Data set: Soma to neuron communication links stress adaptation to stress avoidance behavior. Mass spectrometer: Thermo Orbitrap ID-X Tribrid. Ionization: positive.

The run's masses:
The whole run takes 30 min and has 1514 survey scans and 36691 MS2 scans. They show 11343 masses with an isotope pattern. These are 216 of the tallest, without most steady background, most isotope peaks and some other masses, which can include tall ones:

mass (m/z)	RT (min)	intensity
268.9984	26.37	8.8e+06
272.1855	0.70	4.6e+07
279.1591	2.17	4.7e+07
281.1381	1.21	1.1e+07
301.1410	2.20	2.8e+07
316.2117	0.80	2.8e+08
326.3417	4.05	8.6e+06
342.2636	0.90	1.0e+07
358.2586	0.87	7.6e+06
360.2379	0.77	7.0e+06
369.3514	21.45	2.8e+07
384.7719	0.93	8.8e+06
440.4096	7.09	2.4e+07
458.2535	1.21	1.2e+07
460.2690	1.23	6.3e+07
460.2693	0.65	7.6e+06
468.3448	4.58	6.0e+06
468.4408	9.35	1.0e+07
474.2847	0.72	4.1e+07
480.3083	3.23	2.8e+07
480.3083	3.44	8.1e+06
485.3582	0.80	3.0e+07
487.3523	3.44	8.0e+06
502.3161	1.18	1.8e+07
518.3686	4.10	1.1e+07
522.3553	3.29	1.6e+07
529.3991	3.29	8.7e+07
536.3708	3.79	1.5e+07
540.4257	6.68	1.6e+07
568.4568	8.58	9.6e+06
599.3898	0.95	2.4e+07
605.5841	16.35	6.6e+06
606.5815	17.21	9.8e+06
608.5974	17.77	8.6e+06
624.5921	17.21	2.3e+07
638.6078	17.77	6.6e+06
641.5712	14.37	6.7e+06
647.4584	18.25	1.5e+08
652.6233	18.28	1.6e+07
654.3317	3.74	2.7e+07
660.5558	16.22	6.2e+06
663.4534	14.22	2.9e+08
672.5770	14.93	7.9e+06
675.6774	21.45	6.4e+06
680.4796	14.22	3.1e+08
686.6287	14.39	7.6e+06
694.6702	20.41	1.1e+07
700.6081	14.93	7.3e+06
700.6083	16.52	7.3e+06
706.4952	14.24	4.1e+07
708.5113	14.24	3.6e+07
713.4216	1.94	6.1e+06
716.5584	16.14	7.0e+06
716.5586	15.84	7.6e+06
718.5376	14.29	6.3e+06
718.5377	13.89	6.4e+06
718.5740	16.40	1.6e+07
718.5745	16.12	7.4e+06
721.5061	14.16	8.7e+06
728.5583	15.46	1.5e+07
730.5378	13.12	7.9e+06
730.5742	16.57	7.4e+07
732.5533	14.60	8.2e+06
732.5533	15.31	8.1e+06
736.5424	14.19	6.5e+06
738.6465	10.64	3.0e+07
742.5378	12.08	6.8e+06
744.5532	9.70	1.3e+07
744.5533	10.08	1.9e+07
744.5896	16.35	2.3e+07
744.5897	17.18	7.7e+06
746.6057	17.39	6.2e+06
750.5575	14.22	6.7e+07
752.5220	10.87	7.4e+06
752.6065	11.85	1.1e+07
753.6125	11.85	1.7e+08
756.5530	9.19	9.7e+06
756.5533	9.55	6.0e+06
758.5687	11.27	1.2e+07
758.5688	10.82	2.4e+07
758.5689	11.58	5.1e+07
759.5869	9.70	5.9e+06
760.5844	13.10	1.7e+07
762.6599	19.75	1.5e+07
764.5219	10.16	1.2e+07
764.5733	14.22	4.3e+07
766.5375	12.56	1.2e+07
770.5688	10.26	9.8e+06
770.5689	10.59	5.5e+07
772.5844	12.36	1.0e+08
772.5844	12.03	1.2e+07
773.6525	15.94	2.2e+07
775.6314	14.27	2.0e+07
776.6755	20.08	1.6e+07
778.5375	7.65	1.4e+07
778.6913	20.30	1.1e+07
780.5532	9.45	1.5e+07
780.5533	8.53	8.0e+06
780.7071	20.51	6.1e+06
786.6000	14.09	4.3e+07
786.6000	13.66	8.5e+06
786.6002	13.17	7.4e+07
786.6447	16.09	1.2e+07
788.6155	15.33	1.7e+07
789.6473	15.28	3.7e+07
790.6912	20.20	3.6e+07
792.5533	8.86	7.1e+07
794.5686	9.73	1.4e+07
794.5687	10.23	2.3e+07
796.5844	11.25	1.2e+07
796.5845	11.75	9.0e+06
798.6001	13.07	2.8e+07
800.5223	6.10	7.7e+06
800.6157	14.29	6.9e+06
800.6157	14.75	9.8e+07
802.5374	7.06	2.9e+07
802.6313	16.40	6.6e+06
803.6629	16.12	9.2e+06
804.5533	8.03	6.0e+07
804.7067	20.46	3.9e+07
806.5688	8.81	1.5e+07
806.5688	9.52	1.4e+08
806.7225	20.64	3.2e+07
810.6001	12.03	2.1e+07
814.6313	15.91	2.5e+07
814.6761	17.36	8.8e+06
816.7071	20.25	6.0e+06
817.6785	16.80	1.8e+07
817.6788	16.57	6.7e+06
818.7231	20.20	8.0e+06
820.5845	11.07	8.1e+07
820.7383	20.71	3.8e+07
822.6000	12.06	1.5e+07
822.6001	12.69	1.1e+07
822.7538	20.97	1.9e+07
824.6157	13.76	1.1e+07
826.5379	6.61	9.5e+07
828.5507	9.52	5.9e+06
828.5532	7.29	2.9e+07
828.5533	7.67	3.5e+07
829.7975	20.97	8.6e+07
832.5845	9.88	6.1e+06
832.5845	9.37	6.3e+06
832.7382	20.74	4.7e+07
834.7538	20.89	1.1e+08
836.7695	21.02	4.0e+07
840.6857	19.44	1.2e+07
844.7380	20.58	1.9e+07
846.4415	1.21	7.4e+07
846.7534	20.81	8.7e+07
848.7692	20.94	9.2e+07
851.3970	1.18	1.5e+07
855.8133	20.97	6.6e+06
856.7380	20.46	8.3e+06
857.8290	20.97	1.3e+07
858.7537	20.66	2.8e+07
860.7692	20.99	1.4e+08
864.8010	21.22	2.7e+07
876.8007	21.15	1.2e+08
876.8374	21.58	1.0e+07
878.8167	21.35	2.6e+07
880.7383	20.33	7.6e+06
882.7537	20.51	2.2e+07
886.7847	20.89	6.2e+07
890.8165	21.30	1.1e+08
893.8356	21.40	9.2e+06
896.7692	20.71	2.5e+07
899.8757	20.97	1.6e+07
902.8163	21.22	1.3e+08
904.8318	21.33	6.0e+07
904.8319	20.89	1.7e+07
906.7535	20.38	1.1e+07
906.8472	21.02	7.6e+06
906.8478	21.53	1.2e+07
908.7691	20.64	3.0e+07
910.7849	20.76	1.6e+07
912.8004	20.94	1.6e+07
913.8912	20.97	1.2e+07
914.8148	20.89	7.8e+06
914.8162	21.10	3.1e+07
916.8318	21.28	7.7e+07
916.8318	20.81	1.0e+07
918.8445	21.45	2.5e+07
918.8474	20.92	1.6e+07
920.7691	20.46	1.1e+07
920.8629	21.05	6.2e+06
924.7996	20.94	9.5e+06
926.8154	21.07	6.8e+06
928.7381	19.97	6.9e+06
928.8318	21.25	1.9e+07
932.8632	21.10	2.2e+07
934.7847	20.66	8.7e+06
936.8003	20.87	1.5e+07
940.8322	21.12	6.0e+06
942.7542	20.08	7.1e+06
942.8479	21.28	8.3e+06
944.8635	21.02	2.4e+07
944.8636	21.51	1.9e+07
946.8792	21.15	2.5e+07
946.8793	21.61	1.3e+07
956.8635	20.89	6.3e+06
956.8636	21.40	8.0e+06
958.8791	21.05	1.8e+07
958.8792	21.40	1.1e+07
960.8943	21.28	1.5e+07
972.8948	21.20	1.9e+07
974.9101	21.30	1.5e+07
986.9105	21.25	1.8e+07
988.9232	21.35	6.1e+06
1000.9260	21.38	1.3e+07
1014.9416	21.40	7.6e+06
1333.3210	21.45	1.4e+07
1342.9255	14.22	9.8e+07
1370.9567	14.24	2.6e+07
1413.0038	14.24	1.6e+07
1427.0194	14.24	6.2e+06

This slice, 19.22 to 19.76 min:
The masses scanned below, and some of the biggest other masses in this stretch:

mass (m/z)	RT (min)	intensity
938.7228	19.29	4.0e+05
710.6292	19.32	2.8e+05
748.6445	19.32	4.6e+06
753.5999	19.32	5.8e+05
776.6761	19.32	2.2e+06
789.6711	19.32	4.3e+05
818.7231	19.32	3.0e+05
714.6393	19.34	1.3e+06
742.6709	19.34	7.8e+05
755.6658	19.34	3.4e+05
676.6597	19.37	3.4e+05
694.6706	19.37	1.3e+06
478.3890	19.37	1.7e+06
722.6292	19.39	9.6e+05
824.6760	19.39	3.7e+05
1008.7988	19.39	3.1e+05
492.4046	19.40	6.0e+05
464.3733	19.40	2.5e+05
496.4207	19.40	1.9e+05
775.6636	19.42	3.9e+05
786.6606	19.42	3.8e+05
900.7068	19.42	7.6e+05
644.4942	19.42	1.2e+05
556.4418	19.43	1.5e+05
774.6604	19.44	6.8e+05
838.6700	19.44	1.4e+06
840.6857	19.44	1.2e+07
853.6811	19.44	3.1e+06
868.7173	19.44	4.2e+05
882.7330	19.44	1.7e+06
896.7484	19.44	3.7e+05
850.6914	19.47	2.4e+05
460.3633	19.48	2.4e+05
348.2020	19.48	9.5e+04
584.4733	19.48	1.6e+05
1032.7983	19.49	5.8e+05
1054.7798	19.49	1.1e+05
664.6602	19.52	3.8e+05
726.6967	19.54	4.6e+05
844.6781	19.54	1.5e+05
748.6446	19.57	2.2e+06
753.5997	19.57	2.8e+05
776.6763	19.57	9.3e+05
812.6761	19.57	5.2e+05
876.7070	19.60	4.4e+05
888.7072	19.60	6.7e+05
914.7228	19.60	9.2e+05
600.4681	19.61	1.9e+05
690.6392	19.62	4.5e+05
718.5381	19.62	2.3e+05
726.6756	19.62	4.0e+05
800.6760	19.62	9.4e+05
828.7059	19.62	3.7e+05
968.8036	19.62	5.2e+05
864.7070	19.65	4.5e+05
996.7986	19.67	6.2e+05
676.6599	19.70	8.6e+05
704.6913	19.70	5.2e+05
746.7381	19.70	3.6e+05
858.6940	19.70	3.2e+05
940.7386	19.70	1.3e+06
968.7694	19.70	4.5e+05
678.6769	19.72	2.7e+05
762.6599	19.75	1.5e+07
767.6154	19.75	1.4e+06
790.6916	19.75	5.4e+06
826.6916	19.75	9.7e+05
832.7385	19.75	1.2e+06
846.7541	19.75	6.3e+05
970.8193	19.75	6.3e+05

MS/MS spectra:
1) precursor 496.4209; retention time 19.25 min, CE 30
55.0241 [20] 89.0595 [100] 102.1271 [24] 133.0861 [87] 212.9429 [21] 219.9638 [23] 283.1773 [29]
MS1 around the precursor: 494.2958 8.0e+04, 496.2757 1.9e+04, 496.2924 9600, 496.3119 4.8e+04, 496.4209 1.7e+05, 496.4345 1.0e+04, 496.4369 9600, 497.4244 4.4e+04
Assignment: Composition C26H58NO7+; not identified further. Estimated probability 0.92.

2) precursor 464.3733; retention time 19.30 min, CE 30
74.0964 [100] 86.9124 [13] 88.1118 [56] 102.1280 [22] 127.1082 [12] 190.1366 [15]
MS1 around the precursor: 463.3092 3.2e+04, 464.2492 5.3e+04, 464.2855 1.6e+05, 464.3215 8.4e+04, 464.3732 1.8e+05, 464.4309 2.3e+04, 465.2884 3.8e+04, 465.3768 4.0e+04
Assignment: Composition C28H50NO4+; not identified further. Estimated probability 0.98.
Annotated peaks:
m/z 74.0964 C4H12N+
m/z 88.1118 C5H14N+
m/z 102.1280 C6H16N+

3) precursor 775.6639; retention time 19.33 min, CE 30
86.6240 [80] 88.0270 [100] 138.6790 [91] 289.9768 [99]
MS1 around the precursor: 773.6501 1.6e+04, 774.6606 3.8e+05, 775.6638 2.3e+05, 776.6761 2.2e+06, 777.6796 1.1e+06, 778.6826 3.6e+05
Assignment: Tentative composition C48H88NO6+. The selected precursor is its M+1 isotope peak.

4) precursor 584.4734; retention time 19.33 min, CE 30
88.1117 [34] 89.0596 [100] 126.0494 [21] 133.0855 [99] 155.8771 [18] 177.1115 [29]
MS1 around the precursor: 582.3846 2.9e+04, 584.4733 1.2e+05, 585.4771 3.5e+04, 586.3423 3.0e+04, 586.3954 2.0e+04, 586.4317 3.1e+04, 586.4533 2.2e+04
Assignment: Composition C30H66NO9+; not identified further. Estimated probability 0.97.
Annotated peaks:
m/z 89.0596 C4H9O2+
m/z 133.0855 C6H13O3+
m/z 177.1115 C8H17O4+

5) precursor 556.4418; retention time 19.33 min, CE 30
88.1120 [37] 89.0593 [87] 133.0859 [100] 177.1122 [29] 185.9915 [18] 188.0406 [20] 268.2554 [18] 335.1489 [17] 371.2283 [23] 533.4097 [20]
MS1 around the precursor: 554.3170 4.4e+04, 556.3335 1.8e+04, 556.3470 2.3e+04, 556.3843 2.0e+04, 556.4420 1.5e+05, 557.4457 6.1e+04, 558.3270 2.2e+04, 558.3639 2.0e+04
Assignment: Composition C28H62NO9+; not identified further. Estimated probability 0.92. Likely class: Organooxygen compounds.
Annotated peaks:
m/z 89.0593 C4H9O2+
m/z 133.0859 C6H13O3+
m/z 177.1122 C8H17O4+
m/z 188.0406 C3H10NO8+

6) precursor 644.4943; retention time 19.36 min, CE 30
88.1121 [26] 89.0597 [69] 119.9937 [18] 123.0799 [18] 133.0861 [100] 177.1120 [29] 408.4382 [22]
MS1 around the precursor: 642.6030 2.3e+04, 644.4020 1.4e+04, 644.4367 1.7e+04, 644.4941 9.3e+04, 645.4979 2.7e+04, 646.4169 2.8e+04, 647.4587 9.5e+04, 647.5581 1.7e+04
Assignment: Composition C32H70NO11+; not identified further. Estimated probability 0.99.
Annotated peaks:
m/z 89.0597 C4H9O2+
m/z 123.0799 C8H11O+
m/z 133.0861 C6H13O3+
m/z 177.1120 C8H17O4+

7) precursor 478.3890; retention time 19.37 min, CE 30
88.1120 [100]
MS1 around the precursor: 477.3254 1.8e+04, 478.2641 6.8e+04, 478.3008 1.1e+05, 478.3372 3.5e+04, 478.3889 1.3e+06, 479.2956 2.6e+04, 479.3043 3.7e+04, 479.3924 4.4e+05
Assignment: Composition C29H52NO4+; not identified further. Estimated probability 0.97.
Annotated peaks:
m/z 88.1120 C5H14N+

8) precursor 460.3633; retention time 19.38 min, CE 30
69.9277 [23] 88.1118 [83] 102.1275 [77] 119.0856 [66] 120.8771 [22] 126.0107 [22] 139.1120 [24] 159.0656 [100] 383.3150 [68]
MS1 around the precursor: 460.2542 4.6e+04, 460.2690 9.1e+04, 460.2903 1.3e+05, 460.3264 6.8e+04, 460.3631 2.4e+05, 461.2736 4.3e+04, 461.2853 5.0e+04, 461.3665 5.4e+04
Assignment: Composition C25H50NO6+; not identified further. Estimated probability 0.96.
Annotated peaks:
m/z 119.0856 C9H11+
m/z 139.1120 C9H15O+
m/z 159.0656 C7H11O4+
m/z 383.3150 C23H43O4+

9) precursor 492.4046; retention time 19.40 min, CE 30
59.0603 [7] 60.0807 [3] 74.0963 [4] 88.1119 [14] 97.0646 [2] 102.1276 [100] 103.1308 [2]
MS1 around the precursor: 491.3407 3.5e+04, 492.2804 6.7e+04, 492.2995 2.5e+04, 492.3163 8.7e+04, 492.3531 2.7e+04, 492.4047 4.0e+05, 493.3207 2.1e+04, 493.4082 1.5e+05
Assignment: Tentative composition C30H54NO4+. Estimated probability 0.65.
Annotated peaks:
m/z 74.0963 C4H12N+
m/z 88.1119 C5H14N+
m/z 102.1276 C6H16N+

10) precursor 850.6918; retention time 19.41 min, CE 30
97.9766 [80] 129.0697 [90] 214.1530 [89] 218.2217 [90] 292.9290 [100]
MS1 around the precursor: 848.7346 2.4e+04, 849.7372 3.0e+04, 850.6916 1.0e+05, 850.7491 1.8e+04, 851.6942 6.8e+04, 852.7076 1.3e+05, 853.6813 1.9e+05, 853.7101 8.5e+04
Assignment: Tentative composition C54H92NO6+. A better scan would help confirm this. Much of the strong signal is not assigned to this ion.

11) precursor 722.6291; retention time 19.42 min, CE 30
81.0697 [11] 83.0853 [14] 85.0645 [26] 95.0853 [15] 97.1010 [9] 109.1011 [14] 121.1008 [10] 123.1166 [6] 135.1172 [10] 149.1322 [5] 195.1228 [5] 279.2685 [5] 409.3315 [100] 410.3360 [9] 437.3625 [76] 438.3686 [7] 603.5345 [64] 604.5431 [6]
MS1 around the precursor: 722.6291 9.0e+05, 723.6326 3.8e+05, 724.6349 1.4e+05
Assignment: Tentative composition C44H84NO6+.
Annotated peaks:
m/z 81.0697 C6H9+
m/z 83.0853 C6H11+
m/z 85.0645 C5H9O+
m/z 95.0853 C7H11+
m/z 97.1010 C7H13+
m/z 109.1011 C8H13+
m/z 121.1008 C9H13+
m/z 123.1166 C9H15+
m/z 135.1172 C10H15+
m/z 149.1322 C11H17+
m/z 195.1228 C8H19O5+
m/z 279.2685 C19H35O+
m/z 409.3315 C25H45O4+
m/z 437.3625 C27H49O4+
m/z 603.5345 C39H71O4+
m/z 604.5431 C42H70NO+

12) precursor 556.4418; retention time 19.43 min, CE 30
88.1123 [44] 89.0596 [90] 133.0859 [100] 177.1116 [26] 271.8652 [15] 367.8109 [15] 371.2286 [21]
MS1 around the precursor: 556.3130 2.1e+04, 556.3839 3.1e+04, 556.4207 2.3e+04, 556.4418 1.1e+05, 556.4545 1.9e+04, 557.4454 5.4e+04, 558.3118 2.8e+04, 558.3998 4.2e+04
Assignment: Composition C28H62NO9+; not identified further. Estimated probability 1.00.
Annotated peaks:
m/z 89.0596 C4H9O2+
m/z 133.0859 C6H13O3+
m/z 177.1116 C8H17O4+

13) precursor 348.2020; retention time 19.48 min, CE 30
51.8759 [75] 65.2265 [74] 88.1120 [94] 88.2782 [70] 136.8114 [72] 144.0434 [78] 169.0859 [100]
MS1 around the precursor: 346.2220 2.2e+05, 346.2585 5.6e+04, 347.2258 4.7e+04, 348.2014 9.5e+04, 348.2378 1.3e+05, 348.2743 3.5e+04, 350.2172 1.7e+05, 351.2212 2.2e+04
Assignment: Tentative composition C16H30NO7+. Another ion of the same compound would help confirm this. Much of the strong signal is not assigned to this ion. The spectrum may be mixed.

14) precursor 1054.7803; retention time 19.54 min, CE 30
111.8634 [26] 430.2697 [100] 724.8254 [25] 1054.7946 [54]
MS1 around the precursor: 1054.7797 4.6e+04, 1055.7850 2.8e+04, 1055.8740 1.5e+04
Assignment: [M+Na]+ of C61H110NO9P; a weak lead is CCC=CCC=CCC=CCC=CCC=CCCCC(=O)OCC(COP(=O)(O)OCCNC(=O)CCCCCCCCCCCCCCC)OC(=O)CCCCCCCCCCCCCCCCCCC or something close to it. Estimated probability 0.52. Likely class: Glycerophospholipids. Another ion of the same compound would help confirm this.

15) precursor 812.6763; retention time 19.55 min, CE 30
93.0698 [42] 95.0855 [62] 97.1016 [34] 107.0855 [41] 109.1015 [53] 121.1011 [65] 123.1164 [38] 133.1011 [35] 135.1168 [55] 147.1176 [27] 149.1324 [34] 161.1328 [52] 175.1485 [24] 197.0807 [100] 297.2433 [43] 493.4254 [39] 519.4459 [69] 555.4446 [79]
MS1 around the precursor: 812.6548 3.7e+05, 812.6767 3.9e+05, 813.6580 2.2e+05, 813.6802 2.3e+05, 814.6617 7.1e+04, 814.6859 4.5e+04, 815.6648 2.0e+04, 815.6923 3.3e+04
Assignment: Tentative composition C51H90NO6+.
Annotated peaks:
m/z 93.0698 C7H9+
m/z 95.0855 C7H11+
m/z 97.1016 C7H13+
m/z 107.0855 C8H11+
m/z 109.1015 C8H13+
m/z 121.1011 C9H13+
m/z 123.1164 C9H15+
m/z 133.1011 C10H13+
m/z 135.1168 C10H15+
m/z 149.1324 C11H17+
m/z 161.1328 C12H17+
m/z 175.1485 C13H19+
m/z 197.0807 C10H13O4+
m/z 493.4254 C31H57O4+

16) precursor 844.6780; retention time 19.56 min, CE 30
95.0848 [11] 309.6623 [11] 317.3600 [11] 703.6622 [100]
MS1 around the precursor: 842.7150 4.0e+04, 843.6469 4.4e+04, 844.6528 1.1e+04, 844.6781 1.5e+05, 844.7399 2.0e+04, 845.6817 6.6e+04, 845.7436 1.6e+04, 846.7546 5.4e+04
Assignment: Composition C48H95NO8P+; not identified further.

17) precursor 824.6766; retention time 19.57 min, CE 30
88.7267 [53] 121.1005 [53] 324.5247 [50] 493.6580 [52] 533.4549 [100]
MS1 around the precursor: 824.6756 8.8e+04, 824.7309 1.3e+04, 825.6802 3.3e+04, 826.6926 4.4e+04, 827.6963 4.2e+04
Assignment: Composition C52H90NO6+; not identified further. A better scan would help confirm this. Much of the strong signal is not assigned to this ion.

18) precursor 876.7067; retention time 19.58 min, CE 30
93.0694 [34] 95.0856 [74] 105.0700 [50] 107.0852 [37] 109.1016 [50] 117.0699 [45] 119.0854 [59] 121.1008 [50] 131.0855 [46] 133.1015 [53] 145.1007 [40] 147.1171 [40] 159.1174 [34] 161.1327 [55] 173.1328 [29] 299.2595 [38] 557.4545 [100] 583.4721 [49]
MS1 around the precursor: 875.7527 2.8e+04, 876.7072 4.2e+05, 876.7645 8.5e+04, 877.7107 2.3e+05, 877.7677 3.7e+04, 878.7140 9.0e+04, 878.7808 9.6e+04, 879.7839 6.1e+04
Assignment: Composition C56H94NO6+; not identified further. Estimated probability 1.00. Likely class: Glycerolipids.
Annotated peaks:
m/z 93.0694 C7H9+
m/z 95.0856 C7H11+
m/z 105.0700 C8H9+
m/z 107.0852 C8H11+
m/z 109.1016 C8H13+
m/z 117.0699 C9H9+
m/z 119.0854 C9H11+
m/z 121.1008 C9H13+
m/z 131.0855 C10H11+
m/z 133.1015 C10H13+
m/z 145.1007 C11H13+
m/z 147.1171 C11H15+
m/z 159.1174 C12H15+
m/z 161.1327 C12H17+
m/z 173.1328 C13H17+
m/z 299.2595 C21H33N+•
m/z 557.4545 C36H61O4+
m/z 583.4721 C38H63O4+

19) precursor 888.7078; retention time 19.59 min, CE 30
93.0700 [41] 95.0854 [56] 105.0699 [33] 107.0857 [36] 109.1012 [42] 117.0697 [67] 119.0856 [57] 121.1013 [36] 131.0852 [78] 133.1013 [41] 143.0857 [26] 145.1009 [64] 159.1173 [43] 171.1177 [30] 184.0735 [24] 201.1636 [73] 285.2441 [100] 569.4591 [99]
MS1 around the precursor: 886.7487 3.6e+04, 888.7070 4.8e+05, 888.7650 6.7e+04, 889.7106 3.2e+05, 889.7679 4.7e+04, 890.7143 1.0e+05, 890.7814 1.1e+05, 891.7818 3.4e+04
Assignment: Composition C57H94NO6+; not identified further. Estimated probability 1.00.
Annotated peaks:
m/z 93.0700 C7H9+
m/z 95.0854 C7H11+
m/z 105.0699 C8H9+
m/z 107.0857 C8H11+
m/z 109.1012 C8H13+
m/z 117.0697 C9H9+
m/z 119.0856 C9H11+
m/z 121.1013 C9H13+
m/z 131.0852 C10H11+
m/z 133.1013 C10H13+
m/z 143.0857 C11H11+
m/z 145.1009 C11H13+
m/z 159.1173 C12H15+
m/z 201.1636 C15H21+
m/z 285.2441 C20H31N+•
m/z 569.4591 C40H59NO+•

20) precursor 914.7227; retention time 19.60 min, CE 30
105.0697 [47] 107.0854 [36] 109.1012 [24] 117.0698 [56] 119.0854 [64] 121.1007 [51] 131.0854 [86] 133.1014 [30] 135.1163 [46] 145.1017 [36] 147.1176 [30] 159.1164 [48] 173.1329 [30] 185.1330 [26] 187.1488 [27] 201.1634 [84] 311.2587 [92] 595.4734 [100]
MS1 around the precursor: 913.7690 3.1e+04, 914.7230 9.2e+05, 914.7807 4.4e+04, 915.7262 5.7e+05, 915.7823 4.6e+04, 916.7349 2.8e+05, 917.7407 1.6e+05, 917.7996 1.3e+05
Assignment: Composition C59H96NO6+; not identified further. Estimated probability 1.00.
Annotated peaks:
m/z 105.0697 C8H9+
m/z 107.0854 C8H11+
m/z 109.1012 C8H13+
m/z 117.0698 C9H9+
m/z 119.0854 C9H11+
m/z 121.1007 C9H13+
m/z 131.0854 C10H11+
m/z 133.1014 C10H13+
m/z 135.1163 C10H15+
m/z 145.1017 C11H13+
m/z 147.1176 C11H15+
m/z 159.1164 C12H15+
m/z 173.1329 C13H17+
m/z 185.1330 C14H17+
m/z 201.1634 C15H21+
m/z 595.4734 C42H61NO+•

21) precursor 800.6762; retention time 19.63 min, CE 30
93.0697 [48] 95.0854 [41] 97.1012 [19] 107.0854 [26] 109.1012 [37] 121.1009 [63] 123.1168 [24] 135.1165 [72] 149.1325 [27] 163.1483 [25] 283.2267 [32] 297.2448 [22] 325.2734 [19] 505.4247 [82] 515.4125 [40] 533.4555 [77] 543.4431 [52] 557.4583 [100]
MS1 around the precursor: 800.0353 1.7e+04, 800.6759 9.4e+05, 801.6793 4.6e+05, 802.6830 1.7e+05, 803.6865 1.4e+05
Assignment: Composition C50H90NO6+; not identified further. Estimated probability 1.00. Likely class: Glycerolipids.
Annotated peaks:
m/z 93.0697 C7H9+
m/z 95.0854 C7H11+
m/z 97.1012 C7H13+
m/z 107.0854 C8H11+
m/z 109.1012 C8H13+
m/z 121.1009 C9H13+
m/z 123.1168 C9H15+
m/z 135.1165 C10H15+
m/z 149.1325 C11H17+
m/z 163.1483 C12H19+
m/z 283.2267 C17H31O3+
m/z 297.2448 C21H31N+•
m/z 325.2734 C20H37O3+
m/z 505.4247 C32H57O4+
m/z 533.4555 C34H61O4+

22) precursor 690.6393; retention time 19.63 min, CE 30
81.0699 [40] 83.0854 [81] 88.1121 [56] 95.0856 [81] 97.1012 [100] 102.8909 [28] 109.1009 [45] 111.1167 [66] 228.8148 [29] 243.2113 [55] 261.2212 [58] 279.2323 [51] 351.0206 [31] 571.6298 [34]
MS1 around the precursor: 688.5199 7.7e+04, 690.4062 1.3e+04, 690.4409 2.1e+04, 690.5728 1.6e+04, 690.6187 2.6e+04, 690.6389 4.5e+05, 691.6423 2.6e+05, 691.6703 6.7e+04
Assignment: Composition C44H84NO4+; not identified further. Estimated probability 0.91.
Annotated peaks:
m/z 81.0699 C6H9+
m/z 83.0854 C6H11+
m/z 95.0856 C7H11+
m/z 97.1012 C7H13+
m/z 109.1009 C8H13+
m/z 111.1167 C8H15+
m/z 243.2113 C18H27+
m/z 261.2212 C18H29O+
m/z 279.2323 C18H31O2+

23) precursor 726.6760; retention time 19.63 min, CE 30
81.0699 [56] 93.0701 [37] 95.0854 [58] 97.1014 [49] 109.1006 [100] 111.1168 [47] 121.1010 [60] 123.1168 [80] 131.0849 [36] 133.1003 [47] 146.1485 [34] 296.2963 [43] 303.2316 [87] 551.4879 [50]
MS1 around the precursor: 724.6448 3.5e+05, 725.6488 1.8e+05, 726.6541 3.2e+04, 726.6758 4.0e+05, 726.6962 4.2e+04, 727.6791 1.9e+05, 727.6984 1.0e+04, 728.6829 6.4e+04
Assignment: Level 4: C48H88NO3+.
Annotated peaks:
m/z 81.0699 C6H9+
m/z 93.0701 C7H9+
m/z 95.0854 C7H11+
m/z 97.1014 C7H13+
m/z 109.1006 C8H13+
m/z 111.1168 C8H15+
m/z 121.1010 C9H13+
m/z 123.1168 C9H15+
m/z 131.0849 C10H11+
m/z 133.1003 C10H13+
m/z 303.2316 C20H31O2+

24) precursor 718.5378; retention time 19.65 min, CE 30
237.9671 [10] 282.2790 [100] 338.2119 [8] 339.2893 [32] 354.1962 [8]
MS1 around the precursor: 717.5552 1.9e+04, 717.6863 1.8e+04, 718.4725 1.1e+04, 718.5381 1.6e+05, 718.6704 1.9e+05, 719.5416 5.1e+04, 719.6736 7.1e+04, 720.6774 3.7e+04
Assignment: Composition C39H77NO8P+; not identified further. Estimated probability 0.97.
Annotated peaks:
m/z 282.2790 C18H36NO+
m/z 339.2893 C21H39O3+

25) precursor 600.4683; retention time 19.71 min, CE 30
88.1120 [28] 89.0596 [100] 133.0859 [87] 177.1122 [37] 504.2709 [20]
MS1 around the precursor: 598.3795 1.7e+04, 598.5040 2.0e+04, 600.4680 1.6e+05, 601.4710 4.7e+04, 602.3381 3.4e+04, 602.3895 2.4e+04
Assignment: Tentative composition C30H66NO10+. Estimated probability 0.89.
Annotated peaks:
m/z 89.0596 C4H9O2+
m/z 133.0859 C6H13O3+
m/z 177.1122 C8H17O4+

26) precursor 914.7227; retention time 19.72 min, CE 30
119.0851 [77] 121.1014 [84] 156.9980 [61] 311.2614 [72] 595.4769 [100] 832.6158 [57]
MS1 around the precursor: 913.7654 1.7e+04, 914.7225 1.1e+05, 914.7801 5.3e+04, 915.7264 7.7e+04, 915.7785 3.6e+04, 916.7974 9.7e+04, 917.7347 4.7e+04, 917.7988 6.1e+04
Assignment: Tentative composition C59H96NO6+.

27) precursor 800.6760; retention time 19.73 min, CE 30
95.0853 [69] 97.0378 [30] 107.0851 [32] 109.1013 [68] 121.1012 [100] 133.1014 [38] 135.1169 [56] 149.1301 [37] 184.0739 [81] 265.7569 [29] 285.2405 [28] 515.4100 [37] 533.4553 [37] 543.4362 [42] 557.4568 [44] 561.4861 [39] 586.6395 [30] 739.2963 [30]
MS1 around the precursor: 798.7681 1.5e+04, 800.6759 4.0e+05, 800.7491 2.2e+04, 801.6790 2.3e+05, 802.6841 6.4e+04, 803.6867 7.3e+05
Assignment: [M+NH4]+ of TG 47:5, C50H86O6 (rule-based lipid annotation). Sum composition; the individual chains are not resolved.
Annotated peaks:
m/z 95.0853 C7H11+
m/z 107.0851 C8H11+
m/z 109.1013 C8H13+
m/z 121.1012 C9H13+
m/z 133.1014 C10H13+
m/z 135.1169 C10H15+
m/z 515.4100 C33H55O4+
m/z 533.4553 C34H61O4+
m/z 557.4568 C36H61O4+
m/z 561.4861 C36H65O4+

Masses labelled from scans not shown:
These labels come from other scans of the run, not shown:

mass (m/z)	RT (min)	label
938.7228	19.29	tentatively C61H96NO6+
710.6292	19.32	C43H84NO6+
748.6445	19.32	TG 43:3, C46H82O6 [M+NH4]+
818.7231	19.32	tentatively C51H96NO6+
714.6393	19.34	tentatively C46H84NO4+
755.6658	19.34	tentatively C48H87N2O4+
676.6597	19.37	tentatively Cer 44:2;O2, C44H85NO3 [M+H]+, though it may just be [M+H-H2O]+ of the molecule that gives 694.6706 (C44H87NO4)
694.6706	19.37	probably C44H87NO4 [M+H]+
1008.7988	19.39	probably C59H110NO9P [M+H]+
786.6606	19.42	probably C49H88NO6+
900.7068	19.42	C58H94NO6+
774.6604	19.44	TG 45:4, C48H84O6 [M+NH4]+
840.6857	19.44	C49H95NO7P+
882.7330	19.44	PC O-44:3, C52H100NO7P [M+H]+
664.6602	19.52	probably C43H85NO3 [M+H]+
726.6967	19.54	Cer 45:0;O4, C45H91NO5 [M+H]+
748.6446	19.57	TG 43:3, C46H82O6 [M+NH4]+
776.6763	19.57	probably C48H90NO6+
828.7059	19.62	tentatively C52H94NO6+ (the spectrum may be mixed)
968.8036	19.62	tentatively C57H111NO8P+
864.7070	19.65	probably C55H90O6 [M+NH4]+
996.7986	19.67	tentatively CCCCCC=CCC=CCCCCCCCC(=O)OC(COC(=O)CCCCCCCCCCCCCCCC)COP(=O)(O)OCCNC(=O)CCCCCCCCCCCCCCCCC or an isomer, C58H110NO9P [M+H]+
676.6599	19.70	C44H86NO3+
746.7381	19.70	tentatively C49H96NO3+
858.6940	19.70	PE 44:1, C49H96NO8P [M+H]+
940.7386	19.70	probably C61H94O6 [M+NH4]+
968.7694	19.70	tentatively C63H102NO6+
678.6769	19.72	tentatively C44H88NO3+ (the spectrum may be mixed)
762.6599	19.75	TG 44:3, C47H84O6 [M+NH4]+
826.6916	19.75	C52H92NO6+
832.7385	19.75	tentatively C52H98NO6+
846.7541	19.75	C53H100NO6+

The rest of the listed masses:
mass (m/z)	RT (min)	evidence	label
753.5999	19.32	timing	probably [M+Na]+ of the molecule that gives 748.6445 (TG 43:3)
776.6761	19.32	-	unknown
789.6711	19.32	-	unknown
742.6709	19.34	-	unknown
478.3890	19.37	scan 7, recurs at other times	C29H52NO4+ (perhaps background, or a peak's tail)
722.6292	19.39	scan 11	tentatively C44H84NO6+
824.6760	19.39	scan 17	probably C52H90NO6+ (the spectrum may be mixed)
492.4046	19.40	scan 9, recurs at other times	tentatively C30H54NO4+ (perhaps background, or a peak's tail)
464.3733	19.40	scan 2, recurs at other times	C28H50NO4+ (perhaps background, or a peak's tail)
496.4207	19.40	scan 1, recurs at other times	C26H58NO7+ (perhaps background, or a peak's tail)
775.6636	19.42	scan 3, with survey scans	probably an isotope peak of 774.6604
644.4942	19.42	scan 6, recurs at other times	C32H70NO11+ (perhaps background, or a peak's tail)
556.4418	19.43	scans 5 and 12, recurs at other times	C28H62NO9+ (perhaps background, or a peak's tail)
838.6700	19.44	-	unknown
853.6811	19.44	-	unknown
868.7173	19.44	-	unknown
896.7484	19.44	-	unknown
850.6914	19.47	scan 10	tentatively C54H92NO6+ (the spectrum may be mixed)
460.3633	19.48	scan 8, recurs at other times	C25H50NO6+ (perhaps background, or a peak's tail)
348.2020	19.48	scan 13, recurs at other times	tentatively C16H30NO7+ (the spectrum may be mixed) (perhaps background, or a peak's tail)
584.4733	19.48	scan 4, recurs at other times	C30H66NO9+ (perhaps background, or a peak's tail)
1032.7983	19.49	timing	probably [M+H]+ of the molecule that gives 1054.7798 (C61H110NO9P)
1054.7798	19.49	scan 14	tentatively CCC=CCC=CCC=CCC=CCC=CCCCC(=O)OCC(COP(=O)(O)OCCNC(=O)CCCCCCCCCCCCCCC)OC(=O)CCCCCCCCCCCCCCCCCCC or an isomer, C61H110NO9P [M+Na]+
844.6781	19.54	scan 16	probably C48H95NO8P+
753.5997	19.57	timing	probably [M+Na]+ of the molecule that gives 748.6446 (TG 43:3)
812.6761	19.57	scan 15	tentatively C51H90NO6+
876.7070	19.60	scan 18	C56H94NO6+
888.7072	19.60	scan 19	C57H94NO6+
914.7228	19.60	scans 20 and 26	C59H96NO6+
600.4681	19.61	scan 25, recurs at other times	tentatively C30H66NO10+ (perhaps background, or a peak's tail)
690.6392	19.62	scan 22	C44H84NO4+
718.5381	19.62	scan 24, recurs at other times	C39H77NO8P+ (perhaps background, or a peak's tail)
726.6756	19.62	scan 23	C48H88NO3+
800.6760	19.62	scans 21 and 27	TG 47:5, C50H86O6 [M+NH4]+
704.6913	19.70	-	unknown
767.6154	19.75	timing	probably [M+Na]+ of the molecule that gives 762.6599 (TG 44:3)
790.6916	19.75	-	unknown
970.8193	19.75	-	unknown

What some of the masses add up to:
- At 19.32 min, 2 masses probably come from one molecule, TG 43:3 (C46H82O6): 748.6445 [M+NH4]+ and 753.5999 [M+Na]+.
- At 19.49 min, 2 masses probably come from one molecule, tentatively CCC=CCC=CCC=CCC=CCC=CCCCC(=O)OCC(COP(=O)(O)OCCNC(=O)CCCCCCCCCCCCCCC)OC(=O)CCCCCCCCCCCCCCCCCCC or an isomer (C61H110NO9P): 1054.7798 [M+Na]+ and 1032.7983 [M+H]+.
- At 19.57 min, 2 masses probably come from one molecule, TG 43:3 (C46H82O6): 748.6446 [M+NH4]+ and 753.5997 [M+Na]+.
- At 19.75 min, 2 masses probably come from one molecule, TG 44:3 (C47H84O6): 762.6599 [M+NH4]+ and 767.6154 [M+Na]+.